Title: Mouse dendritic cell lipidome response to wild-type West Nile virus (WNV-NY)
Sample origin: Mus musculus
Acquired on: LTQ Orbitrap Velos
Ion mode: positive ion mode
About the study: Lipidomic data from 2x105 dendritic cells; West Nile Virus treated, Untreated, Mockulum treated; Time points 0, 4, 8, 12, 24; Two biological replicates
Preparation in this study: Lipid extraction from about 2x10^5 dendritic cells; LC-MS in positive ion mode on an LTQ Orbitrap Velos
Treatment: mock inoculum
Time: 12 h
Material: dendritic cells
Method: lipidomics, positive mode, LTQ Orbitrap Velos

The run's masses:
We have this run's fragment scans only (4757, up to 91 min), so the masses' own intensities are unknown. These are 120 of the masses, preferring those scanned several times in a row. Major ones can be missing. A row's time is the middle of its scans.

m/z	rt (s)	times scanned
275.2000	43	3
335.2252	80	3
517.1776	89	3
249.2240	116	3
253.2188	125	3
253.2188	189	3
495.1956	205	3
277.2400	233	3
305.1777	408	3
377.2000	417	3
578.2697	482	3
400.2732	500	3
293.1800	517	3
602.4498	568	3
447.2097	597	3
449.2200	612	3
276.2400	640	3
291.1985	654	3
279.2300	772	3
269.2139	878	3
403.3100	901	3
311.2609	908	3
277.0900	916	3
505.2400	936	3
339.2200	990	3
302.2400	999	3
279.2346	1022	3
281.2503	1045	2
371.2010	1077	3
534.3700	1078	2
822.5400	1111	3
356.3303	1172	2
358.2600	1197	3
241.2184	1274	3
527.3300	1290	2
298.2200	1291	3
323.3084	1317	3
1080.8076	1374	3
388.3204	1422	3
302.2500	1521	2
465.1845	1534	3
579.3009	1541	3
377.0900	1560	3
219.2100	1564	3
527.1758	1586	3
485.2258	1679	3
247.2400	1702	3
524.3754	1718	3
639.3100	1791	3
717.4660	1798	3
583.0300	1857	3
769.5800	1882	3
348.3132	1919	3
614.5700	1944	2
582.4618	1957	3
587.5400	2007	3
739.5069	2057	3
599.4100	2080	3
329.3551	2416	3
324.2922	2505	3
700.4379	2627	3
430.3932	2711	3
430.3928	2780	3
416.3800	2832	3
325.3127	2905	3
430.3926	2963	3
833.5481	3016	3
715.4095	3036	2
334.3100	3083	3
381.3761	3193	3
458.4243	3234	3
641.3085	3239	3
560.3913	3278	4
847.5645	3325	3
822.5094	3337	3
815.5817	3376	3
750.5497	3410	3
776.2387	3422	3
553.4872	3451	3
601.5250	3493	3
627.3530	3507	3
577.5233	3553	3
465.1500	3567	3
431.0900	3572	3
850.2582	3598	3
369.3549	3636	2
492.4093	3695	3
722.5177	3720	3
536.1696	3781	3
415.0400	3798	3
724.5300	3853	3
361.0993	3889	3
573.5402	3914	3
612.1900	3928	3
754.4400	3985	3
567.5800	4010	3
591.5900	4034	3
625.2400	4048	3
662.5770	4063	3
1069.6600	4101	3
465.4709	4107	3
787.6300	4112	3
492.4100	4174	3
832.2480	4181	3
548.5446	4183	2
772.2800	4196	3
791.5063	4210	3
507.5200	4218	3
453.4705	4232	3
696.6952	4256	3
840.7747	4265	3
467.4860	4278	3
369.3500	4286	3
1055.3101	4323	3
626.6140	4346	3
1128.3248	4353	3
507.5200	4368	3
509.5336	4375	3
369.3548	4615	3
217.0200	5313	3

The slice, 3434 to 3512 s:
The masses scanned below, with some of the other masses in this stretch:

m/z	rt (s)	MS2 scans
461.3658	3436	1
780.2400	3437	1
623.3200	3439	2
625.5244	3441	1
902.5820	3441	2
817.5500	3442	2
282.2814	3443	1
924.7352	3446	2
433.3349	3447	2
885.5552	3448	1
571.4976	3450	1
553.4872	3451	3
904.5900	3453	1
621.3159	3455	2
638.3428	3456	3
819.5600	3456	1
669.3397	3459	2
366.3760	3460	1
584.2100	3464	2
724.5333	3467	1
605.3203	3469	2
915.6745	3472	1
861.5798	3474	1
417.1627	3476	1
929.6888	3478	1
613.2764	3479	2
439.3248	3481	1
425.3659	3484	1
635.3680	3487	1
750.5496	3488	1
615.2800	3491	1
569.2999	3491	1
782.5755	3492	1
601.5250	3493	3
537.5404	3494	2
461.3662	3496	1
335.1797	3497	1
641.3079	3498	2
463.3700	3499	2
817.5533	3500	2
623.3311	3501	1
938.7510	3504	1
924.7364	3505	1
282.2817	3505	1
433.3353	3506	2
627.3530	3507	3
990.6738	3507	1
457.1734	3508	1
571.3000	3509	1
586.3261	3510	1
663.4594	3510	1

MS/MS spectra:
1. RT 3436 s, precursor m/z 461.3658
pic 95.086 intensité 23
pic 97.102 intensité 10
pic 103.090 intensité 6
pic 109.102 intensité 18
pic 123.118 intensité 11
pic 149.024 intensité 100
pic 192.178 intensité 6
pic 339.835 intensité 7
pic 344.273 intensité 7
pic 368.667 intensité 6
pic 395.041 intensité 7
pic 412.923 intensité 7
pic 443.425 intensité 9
C29H49O4+; most likely C29H48O4 as [M+H]+. No structure assigned. Likely class: Benzene and substituted derivatives.
Annotated peaks: 95.086 = C7H11+ | 97.102 = C7H13+ | 109.102 = C8H13+ | 123.118 = C9H15+ | 149.024 = C8H5O3+
Chance of each structure for C29H48O4 [M+H]+: 1-O-decyl 2-O-undecyl benzene-1,2-dicarboxylate, CCCCCCCCCCCOC(=O)c1ccccc1C(=O)OCCCCCCCCCC: 19% | 2-henicosoxycarbonylbenzoic acid, CCCCCCCCCCCCCCCCCCCCCOC(=O)c1ccccc1C(=O)O: 7% | 1-O-decyl 2-O-(9-methyldecyl) benzene-1,2-dicarboxylate, CCCCCCCCCCOC(=O)c1ccccc1C(=O)OCCCCCCCCC(C)C: 3% | none of these: 71%

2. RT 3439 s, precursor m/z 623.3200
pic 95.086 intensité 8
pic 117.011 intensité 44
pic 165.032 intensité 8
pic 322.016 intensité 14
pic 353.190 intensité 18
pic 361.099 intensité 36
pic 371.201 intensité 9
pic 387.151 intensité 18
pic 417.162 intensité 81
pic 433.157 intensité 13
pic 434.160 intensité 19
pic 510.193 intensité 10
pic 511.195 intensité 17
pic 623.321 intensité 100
Fragments with one fitting formula: 95.086 C7H11+. No formula scored well. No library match.

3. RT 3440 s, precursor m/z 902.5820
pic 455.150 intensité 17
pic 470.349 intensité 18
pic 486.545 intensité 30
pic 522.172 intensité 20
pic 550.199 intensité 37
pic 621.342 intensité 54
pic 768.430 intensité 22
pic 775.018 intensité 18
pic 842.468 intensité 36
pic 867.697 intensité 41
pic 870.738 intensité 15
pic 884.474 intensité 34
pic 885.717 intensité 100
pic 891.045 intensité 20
Tentative composition C47H85NO13P+. Another ion of the same compound would help confirm this.

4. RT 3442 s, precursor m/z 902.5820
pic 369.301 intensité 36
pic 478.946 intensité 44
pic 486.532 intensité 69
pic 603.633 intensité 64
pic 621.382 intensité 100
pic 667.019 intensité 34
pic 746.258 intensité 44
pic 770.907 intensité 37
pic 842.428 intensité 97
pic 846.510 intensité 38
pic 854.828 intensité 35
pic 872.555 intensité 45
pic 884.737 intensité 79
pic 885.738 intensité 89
Tentative composition C47H85NO13P+. Another ion of the same compound would help confirm this.

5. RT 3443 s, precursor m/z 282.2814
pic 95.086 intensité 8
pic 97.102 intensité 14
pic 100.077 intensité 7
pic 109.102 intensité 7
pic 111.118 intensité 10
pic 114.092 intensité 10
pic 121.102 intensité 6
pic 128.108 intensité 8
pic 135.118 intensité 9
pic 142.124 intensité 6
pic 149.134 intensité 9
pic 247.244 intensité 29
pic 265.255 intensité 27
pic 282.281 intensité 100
Tentatively the lipid FA 18:1 amide (C18H35NO, [M+H]+).
Annotated peaks: 95.086 = C7H11+ | 97.102 = C7H13+ | 100.077 = C5H10NO+ | 109.102 = C8H13+ | 111.118 = C8H15+ | 114.092 = C6H12NO+ | 121.102 = C9H13+ | 128.108 = C7H14NO+ | 135.118 = C10H15+ | 142.124 = C8H16NO+ | 149.134 = C11H17+ | 247.244 = C18H31+ | 265.255 = C18H33O+ | 282.281 = precursor

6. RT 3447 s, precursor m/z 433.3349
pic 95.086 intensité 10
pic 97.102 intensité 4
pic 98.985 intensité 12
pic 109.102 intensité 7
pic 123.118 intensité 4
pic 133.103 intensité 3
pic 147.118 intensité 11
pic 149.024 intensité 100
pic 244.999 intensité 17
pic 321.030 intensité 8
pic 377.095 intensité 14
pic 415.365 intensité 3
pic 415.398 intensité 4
Fragments with one fitting formula: 147.118 C11H15+, 109.102 C8H13+, 95.086 C7H11+. Candidate ion formulas, none certain: C27H45O4+ 0.43. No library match.

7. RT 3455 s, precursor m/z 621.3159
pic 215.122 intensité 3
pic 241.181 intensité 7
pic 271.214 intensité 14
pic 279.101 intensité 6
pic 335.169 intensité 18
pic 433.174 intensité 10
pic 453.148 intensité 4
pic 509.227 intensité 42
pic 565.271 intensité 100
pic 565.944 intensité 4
Composition C33H51O7P2+; not identified further. This scan alone may not settle the call. Some main peaks are unassigned, so the spectrum may be mixed.

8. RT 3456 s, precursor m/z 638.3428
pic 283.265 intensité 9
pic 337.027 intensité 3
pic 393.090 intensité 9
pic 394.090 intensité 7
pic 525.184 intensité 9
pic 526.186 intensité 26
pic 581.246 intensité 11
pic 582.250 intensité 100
Composition C33H54NO7P2+; not identified further. Another ion of the same compound would help confirm this. Some main peaks are unassigned, so the spectrum may be mixed.

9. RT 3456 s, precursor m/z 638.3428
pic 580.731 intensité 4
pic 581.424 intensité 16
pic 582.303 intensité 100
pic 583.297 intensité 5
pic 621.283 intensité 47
Tentative composition C33H54NO7P2+. Another ion of the same compound would help confirm this. Some main peaks are unassigned, so the spectrum may be mixed.

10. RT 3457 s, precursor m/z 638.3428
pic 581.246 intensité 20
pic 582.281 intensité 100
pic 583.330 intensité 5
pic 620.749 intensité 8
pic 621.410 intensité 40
Tentative composition C33H54NO7P2+. Another ion of the same compound would help confirm this.
Annotated peaks: 582.281 = C29H46NO7P2+

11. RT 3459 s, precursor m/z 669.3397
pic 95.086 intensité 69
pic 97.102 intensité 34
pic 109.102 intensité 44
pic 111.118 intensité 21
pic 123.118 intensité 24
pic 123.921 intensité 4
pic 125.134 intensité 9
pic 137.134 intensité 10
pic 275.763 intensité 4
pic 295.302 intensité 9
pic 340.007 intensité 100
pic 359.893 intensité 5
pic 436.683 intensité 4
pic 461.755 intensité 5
Fragments with one fitting formula: 137.134 C10H17+, 125.134 C9H17+, 123.118 C9H15+, 111.118 C8H15+, 109.102 C8H13+, 97.102 C7H13+, 95.086 C7H11+. No formula scored well. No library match.

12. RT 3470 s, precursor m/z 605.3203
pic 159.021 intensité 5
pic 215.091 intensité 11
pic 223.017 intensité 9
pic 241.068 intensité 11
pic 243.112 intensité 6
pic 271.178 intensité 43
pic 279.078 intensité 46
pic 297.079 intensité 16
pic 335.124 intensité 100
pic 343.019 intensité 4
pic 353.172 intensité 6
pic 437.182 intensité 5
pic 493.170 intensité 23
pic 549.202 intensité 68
Composition C33H51O6P2+; not identified further. This scan alone may not settle the call. Some main peaks are unassigned, so the spectrum may be mixed.

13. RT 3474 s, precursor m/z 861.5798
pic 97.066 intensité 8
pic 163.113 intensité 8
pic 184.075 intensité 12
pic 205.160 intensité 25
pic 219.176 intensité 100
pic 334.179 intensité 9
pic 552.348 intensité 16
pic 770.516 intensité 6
Fragments with one fitting formula: 163.113 C11H15O+, 97.066 C6H9O+. No formula scored well. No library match.

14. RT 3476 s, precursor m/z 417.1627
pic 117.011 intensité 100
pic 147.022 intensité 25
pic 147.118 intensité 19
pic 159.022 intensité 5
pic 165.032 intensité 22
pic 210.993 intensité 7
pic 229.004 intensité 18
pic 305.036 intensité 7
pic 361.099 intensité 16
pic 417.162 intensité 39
[M+H]+ of C19H30O6P2; a weak lead is CC(C)(C)c1ccc(OP2OCC3(COP(O)OC3)CO2)c(C(C)(C)C)c1 or something close to it.
Annotated peaks: 147.022 = C5H8O3P+ | 147.118 = C11H15+ | 159.022 = C6H8O3P+ | 210.993 = C5H9O5P2+ | 229.004 = C5H11O6P2+ | 305.036 = C11H15O6P2+ | 361.099 = C15H23O6P2+ | 417.162 = precursor
Chance of each structure for C19H30O6P2 [M+H]+: CC(C)(C)c1ccc(OP2OCC3(COP(O)OC3)CO2)c(C(C)(C)C)c1: 35% | CC(C)(C)c1cccc(C(C)(C)C)c1OP1OCC2(COP(O)OC2)CO1 (in silico): 3% | none of these: 62%

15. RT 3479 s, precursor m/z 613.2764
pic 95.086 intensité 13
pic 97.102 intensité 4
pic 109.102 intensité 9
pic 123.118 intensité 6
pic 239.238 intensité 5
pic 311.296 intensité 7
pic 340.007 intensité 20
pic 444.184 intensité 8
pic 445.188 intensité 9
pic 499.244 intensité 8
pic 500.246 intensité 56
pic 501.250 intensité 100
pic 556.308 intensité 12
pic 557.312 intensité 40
Fragments with one fitting formula: 123.118 C9H15+, 109.102 C8H13+, 95.086 C7H11+. No formula scored well. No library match.

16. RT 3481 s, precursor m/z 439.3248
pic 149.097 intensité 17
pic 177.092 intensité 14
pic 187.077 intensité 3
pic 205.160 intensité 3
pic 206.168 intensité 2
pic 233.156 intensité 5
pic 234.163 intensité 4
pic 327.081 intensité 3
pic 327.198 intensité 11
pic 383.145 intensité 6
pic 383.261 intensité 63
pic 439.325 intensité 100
Tentative composition C29H43O3+.
Annotated peaks: 149.097 = C10H13O+ | 177.092 = C11H13O2+ | 187.077 = C12H11O2+ | 205.160 = C14H21O+ | 233.156 = C15H21O2+ | 327.198 = C21H27O3+ | 383.261 = C25H35O3+ | 439.325 = precursor
Chance of each structure for C29H42O3 [M+H]+: bis(3,5-ditert-butyl-4-hydroxyphenyl)methanone, CC(C)(C)c1cc(C(=O)c2cc(C(C)(C)C)c(O)c(C(C)(C)C)c2)cc(C(C)(C)C)c1O: 14% | (2,4-ditert-butylphenyl) 3,5-ditert-butyl-4-hydroxybenzoate, CC(C)(C)c1ccc(OC(=O)c2cc(C(C)(C)C)c(O)c(C(C)(C)C)c2)c(C(C)(C)C)c1: 8% | bis(2,6-ditert-butyl-4-hydroxyphenyl)methanone, CC(C)(C)c1cc(O)cc(C(C)(C)C)c1C(=O)c1c(C(C)(C)C)cc(O)cc1C(C)(C)C: 4% | none of these: 74%

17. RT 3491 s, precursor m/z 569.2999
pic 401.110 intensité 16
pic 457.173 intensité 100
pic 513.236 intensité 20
Neutral losses: C4H8 to 513.236. Candidate ion formulas, none certain: C29H45O11+ 0.61. Top candidate: [M+H]+ of C29H44O11. Under C29H45O11+: fragments: 513.236 C25H37O11+, 457.173 C21H29O11+, 401.110 C17H21O11+. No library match.

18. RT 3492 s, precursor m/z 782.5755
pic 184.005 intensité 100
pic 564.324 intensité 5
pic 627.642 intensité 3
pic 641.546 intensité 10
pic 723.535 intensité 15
C44H81NO8P+; most likely C44H80NO8P as [M+H]+. No structure assigned. Likely class: Glycerophospholipids.

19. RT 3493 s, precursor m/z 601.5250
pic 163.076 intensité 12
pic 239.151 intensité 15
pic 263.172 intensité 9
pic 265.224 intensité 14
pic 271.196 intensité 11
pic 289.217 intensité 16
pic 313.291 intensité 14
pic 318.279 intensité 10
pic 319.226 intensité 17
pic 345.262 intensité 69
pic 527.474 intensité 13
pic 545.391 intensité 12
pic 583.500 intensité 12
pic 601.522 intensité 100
Composition C39H69O4+; not identified further. This scan alone may not settle the call.

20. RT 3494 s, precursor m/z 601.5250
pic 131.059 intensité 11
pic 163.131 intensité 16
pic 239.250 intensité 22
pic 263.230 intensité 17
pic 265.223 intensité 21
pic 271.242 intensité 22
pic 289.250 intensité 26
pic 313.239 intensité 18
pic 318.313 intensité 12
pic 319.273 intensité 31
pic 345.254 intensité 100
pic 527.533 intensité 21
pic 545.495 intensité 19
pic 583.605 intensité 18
Tentative composition C39H69O4+.

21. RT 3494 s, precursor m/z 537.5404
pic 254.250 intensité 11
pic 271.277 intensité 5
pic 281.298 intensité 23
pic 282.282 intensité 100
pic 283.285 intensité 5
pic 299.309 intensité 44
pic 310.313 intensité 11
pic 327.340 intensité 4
C34H69N2O2+; most likely C34H68N2O2 as [M+H]+. No structure assigned. Likely class: Fatty Acyls.
Annotated peaks: 254.250 = C16H32NO+ | 271.277 = C16H35N2O+ | 281.298 = C18H37N2+ | 282.282 = C18H36NO+ | 299.309 = C18H39N2O+ | 310.313 = C20H40NO+ | 327.340 = C20H43N2O+

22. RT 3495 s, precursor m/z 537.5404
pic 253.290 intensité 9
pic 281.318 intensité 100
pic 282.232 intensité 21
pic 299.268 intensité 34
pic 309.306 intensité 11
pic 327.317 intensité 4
Composition C34H69N2O2+; not identified further. This scan alone may not settle the call.

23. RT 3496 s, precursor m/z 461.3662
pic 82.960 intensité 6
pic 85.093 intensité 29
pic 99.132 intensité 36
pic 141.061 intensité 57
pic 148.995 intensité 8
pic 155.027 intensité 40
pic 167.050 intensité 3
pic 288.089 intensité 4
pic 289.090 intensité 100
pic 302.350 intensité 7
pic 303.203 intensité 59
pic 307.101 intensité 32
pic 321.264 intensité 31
Composition C29H49O4+; not identified further. This scan alone may not settle the call. Some main peaks are unassigned, so the spectrum may be mixed.

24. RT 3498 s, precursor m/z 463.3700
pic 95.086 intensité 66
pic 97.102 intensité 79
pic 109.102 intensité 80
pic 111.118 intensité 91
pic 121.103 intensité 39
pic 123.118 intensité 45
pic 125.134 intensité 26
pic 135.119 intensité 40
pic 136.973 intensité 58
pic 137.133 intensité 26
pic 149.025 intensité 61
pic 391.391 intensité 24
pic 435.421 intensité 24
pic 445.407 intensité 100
Fragments with one fitting formula: 137.133 C10H17+, 125.134 C9H17+, 123.118 C9H15+, 121.103 C9H13+, 111.118 C8H15+, 109.102 C8H13+, 97.102 C7H13+, 95.086 C7H11+. No formula scored well. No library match.

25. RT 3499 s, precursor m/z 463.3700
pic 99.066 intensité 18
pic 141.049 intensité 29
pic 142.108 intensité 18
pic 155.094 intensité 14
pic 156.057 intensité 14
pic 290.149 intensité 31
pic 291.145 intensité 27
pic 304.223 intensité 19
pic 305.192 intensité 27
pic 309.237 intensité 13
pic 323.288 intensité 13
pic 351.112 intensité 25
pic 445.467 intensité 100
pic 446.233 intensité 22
Fragments with one fitting formula: 156.057 C9H6N3+, 155.094 C6H11N4O+. No formula scored well. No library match.

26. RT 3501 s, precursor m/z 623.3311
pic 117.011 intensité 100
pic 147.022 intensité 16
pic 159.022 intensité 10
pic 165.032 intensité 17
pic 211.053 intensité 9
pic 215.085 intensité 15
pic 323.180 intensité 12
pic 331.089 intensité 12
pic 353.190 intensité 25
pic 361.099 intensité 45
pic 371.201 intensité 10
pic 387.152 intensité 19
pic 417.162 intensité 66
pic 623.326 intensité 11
Candidate ion formulas, none certain: C33H53O7P2+ 0.68. Top candidate: [M+H]+ of C33H52O7P2. Under C33H53O7P2+: assigned product ions: 417.162 C19H31O6P2+, 387.152 C18H29O5P2+, 361.099 C15H23O6P2+, 353.190 C19H30O4P+, 331.089 C14H21O5P2+, 323.180 C18H28O3P+, 215.085 C10H16O3P+, 211.053 C10H12O3P+, 165.032 C5H10O4P+, 159.022 C6H8O3P+, 147.022 C5H8O3P+. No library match.

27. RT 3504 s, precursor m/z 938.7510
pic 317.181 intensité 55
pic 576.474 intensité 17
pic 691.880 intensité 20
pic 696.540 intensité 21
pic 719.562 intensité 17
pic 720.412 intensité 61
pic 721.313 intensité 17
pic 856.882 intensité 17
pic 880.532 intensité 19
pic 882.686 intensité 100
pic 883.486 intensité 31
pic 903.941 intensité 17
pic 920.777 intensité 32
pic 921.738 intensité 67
Neutral losses: C4H8 to 882.686. No formula scored well. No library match.

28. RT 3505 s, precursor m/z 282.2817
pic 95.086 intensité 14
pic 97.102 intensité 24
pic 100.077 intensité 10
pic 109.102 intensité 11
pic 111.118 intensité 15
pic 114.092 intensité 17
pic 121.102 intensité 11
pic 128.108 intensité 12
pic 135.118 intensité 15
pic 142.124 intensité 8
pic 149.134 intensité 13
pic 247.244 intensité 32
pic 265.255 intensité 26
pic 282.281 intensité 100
Tentatively the lipid FA 18:1 amide (C18H35NO, [M+H]+).
Annotated peaks: 95.086 = C7H11+ | 97.102 = C7H13+ | 100.077 = C5H10NO+ | 109.102 = C8H13+ | 111.118 = C8H15+ | 114.092 = C6H12NO+ | 121.102 = C9H13+ | 128.108 = C7H14NO+ | 135.118 = C10H15+ | 142.124 = C8H16NO+ | 149.134 = C11H17+ | 247.244 = C18H31+ | 265.255 = C18H33O+ | 282.281 = precursor

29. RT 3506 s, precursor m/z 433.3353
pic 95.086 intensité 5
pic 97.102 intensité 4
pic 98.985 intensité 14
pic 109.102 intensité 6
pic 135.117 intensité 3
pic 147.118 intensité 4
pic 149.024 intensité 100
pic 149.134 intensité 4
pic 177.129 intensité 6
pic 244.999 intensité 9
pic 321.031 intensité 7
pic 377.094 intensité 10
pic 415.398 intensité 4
Fragments with one fitting formula: 109.102 C8H13+, 95.086 C7H11+. Candidate ion formulas, none certain: C27H45O4+ 0.45. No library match.

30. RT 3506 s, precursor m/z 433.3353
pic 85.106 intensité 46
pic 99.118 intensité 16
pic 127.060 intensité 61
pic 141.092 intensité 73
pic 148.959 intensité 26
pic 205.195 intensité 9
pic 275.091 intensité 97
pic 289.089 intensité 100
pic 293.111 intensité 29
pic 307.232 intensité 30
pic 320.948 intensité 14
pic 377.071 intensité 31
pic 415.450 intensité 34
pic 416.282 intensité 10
Fragments with one fitting formula: 141.092 C8H13O2+, 99.118 C7H15+. No formula scored well. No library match.

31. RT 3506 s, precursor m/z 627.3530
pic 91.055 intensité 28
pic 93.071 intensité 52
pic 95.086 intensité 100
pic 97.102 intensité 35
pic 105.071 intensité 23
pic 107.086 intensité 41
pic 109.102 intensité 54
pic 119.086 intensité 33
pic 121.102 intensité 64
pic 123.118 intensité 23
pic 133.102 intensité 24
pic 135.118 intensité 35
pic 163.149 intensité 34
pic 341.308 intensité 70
Fragments with one fitting formula: 163.149 C12H19+, 135.118 C10H15+, 133.102 C10H13+, 123.118 C9H15+, 121.102 C9H13+, 119.086 C9H11+, 109.102 C8H13+, 107.086 C8H11+, 105.071 C8H9+, 97.102 C7H13+, 95.086 C7H11+, 93.071 C7H9+, 91.055 C7H7+. Often a marker: 91.055 (benzyl or tropylium); isomers are possible. Candidate ion formulas, none certain: C43H47O4+ 0.21; C31H51N2O11+ 0.13. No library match.

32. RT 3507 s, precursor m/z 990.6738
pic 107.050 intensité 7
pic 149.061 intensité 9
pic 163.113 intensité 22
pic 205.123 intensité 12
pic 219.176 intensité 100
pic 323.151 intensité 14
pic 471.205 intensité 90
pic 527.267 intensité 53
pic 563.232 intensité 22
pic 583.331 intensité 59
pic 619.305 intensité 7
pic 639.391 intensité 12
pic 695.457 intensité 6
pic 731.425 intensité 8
Fragments with one fitting formula: 163.113 C11H15O+, 107.050 C7H7O+. No formula scored well. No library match.

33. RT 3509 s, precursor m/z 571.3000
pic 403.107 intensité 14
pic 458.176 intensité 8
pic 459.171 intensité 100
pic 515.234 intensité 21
[M+Na]+ of C27H50O7P2; a weak lead is Belfosdil, CCCCOP(=O)(CC(CCOc1ccccc1)CP(=O)(OCCCC)OCCCC)OCCCC or something close to it. Likely class: Organic phosphonic acids and derivatives.
Annotated peaks: 403.107 = C15H26NaO7P2+ | 459.171 = C19H34NaO7P2+ | 515.234 = C23H42NaO7P2+
Chance of each structure for C27H50O7P2 [M+Na]+: Belfosdil, CCCCOP(=O)(CC(CCOc1ccccc1)CP(=O)(OCCCC)OCCCC)OCCCC: 29% | none of these: 71%

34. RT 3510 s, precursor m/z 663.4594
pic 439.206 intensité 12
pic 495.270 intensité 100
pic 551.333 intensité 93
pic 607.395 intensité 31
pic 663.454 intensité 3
Likely Tris(2,4-di-tert-butylphenyl)phosphate, CC(C)(C)c1ccc(OP(=O)(Oc2ccc(C(C)(C)C)cc2C(C)(C)C)Oc2ccc(C(C)(C)C)cc2C(C)(C)C)c(C(C)(C)C)c1 (C42H63O4P, [M+H]+). Likely class: Organic phosphoric acids and derivatives.
Annotated peaks: 439.206 = C26H32O4P+ | 495.270 = C30H40O4P+ | 551.333 = C34H48O4P+ | 607.395 = C38H56O4P+ | 663.454 = precursor
Chance of each structure for C42H63O4P [M+H]+: Tris(2,4-di-tert-butylphenyl)phosphate, CC(C)(C)c1ccc(OP(=O)(Oc2ccc(C(C)(C)C)cc2C(C)(C)C)Oc2ccc(C(C)(C)C)cc2C(C)(C)C)c(C(C)(C)C)c1: 80% | tris(3,5-ditert-butylphenyl) phosphate, CC(C)(C)c1cc(OP(=O)(Oc2cc(C(C)(C)C)cc(C(C)(C)C)c2)Oc2cc(C(C)(C)C)cc(C(C)(C)C)c2)cc(C(C)(C)C)c1: 4% | none of these: 16%

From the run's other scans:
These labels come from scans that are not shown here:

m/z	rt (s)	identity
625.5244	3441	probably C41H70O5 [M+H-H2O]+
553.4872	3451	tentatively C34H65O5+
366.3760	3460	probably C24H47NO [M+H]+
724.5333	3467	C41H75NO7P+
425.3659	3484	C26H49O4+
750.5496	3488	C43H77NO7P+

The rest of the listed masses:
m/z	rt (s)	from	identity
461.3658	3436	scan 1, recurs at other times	probably C29H48O4 [M+H]+ (perhaps background, or a peak's tail)
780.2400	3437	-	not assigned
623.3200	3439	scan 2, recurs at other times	not assigned (perhaps background, or a peak's tail)
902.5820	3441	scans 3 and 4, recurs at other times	tentatively C47H85NO13P+ (perhaps background, or a peak's tail)
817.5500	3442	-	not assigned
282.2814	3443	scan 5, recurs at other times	tentatively FA 18:1 amide, C18H35NO [M+H]+, usually a lab contaminant (perhaps background, or a peak's tail)
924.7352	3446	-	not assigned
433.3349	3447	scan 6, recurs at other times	not assigned (perhaps background, or a peak's tail)
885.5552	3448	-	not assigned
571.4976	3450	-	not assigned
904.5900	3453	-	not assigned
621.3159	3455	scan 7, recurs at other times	probably C33H51O7P2+ (the spectrum may be mixed) (perhaps background, or a peak's tail)
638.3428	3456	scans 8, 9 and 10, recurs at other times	probably C33H54NO7P2+ (the spectrum may be mixed) (perhaps background, or a peak's tail)
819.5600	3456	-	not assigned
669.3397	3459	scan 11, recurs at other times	not assigned (perhaps background, or a peak's tail)
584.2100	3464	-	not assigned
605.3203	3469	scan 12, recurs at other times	probably C33H51O6P2+ (the spectrum may be mixed) (perhaps background, or a peak's tail)
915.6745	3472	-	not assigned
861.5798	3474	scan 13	not assigned
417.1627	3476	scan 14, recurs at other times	tentatively CC(C)(C)c1ccc(OP2OCC3(COP(O)OC3)CO2)c(C(C)(C)C)c1 or an isomer, C19H30O6P2 [M+H]+, usually a lab contaminant (perhaps background, or a peak's tail)
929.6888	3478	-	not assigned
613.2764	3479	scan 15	not assigned
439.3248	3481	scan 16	tentatively C29H43O3+
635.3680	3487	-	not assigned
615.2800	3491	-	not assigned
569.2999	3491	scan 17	not assigned
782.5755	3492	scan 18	probably C44H80NO8P [M+H]+
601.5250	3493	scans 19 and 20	probably C39H69O4+
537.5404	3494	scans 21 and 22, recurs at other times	probably C34H68N2O2 [M+H]+ (perhaps background, or a peak's tail)
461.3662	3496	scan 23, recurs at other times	probably C29H49O4+ (the spectrum may be mixed) (perhaps background, or a peak's tail)
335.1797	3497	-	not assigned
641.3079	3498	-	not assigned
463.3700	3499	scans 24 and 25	not assigned
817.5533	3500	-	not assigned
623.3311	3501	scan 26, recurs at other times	not assigned (perhaps background, or a peak's tail)
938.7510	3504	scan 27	not assigned
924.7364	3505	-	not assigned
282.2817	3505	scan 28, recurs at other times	tentatively FA 18:1 amide, C18H35NO [M+H]+, usually a lab contaminant (perhaps background, or a peak's tail)
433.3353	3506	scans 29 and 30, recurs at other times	not assigned (perhaps background, or a peak's tail)
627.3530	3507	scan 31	not assigned
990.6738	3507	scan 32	not assigned
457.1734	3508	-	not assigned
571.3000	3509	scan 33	tentatively Belfosdil or an isomer, C27H50O7P2 [M+Na]+
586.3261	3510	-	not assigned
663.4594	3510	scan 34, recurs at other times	likely Tris(2,4-di-tert-butylphenyl)phosphate, C42H63O4P [M+H]+, usually a lab contaminant (perhaps background, or a peak's tail)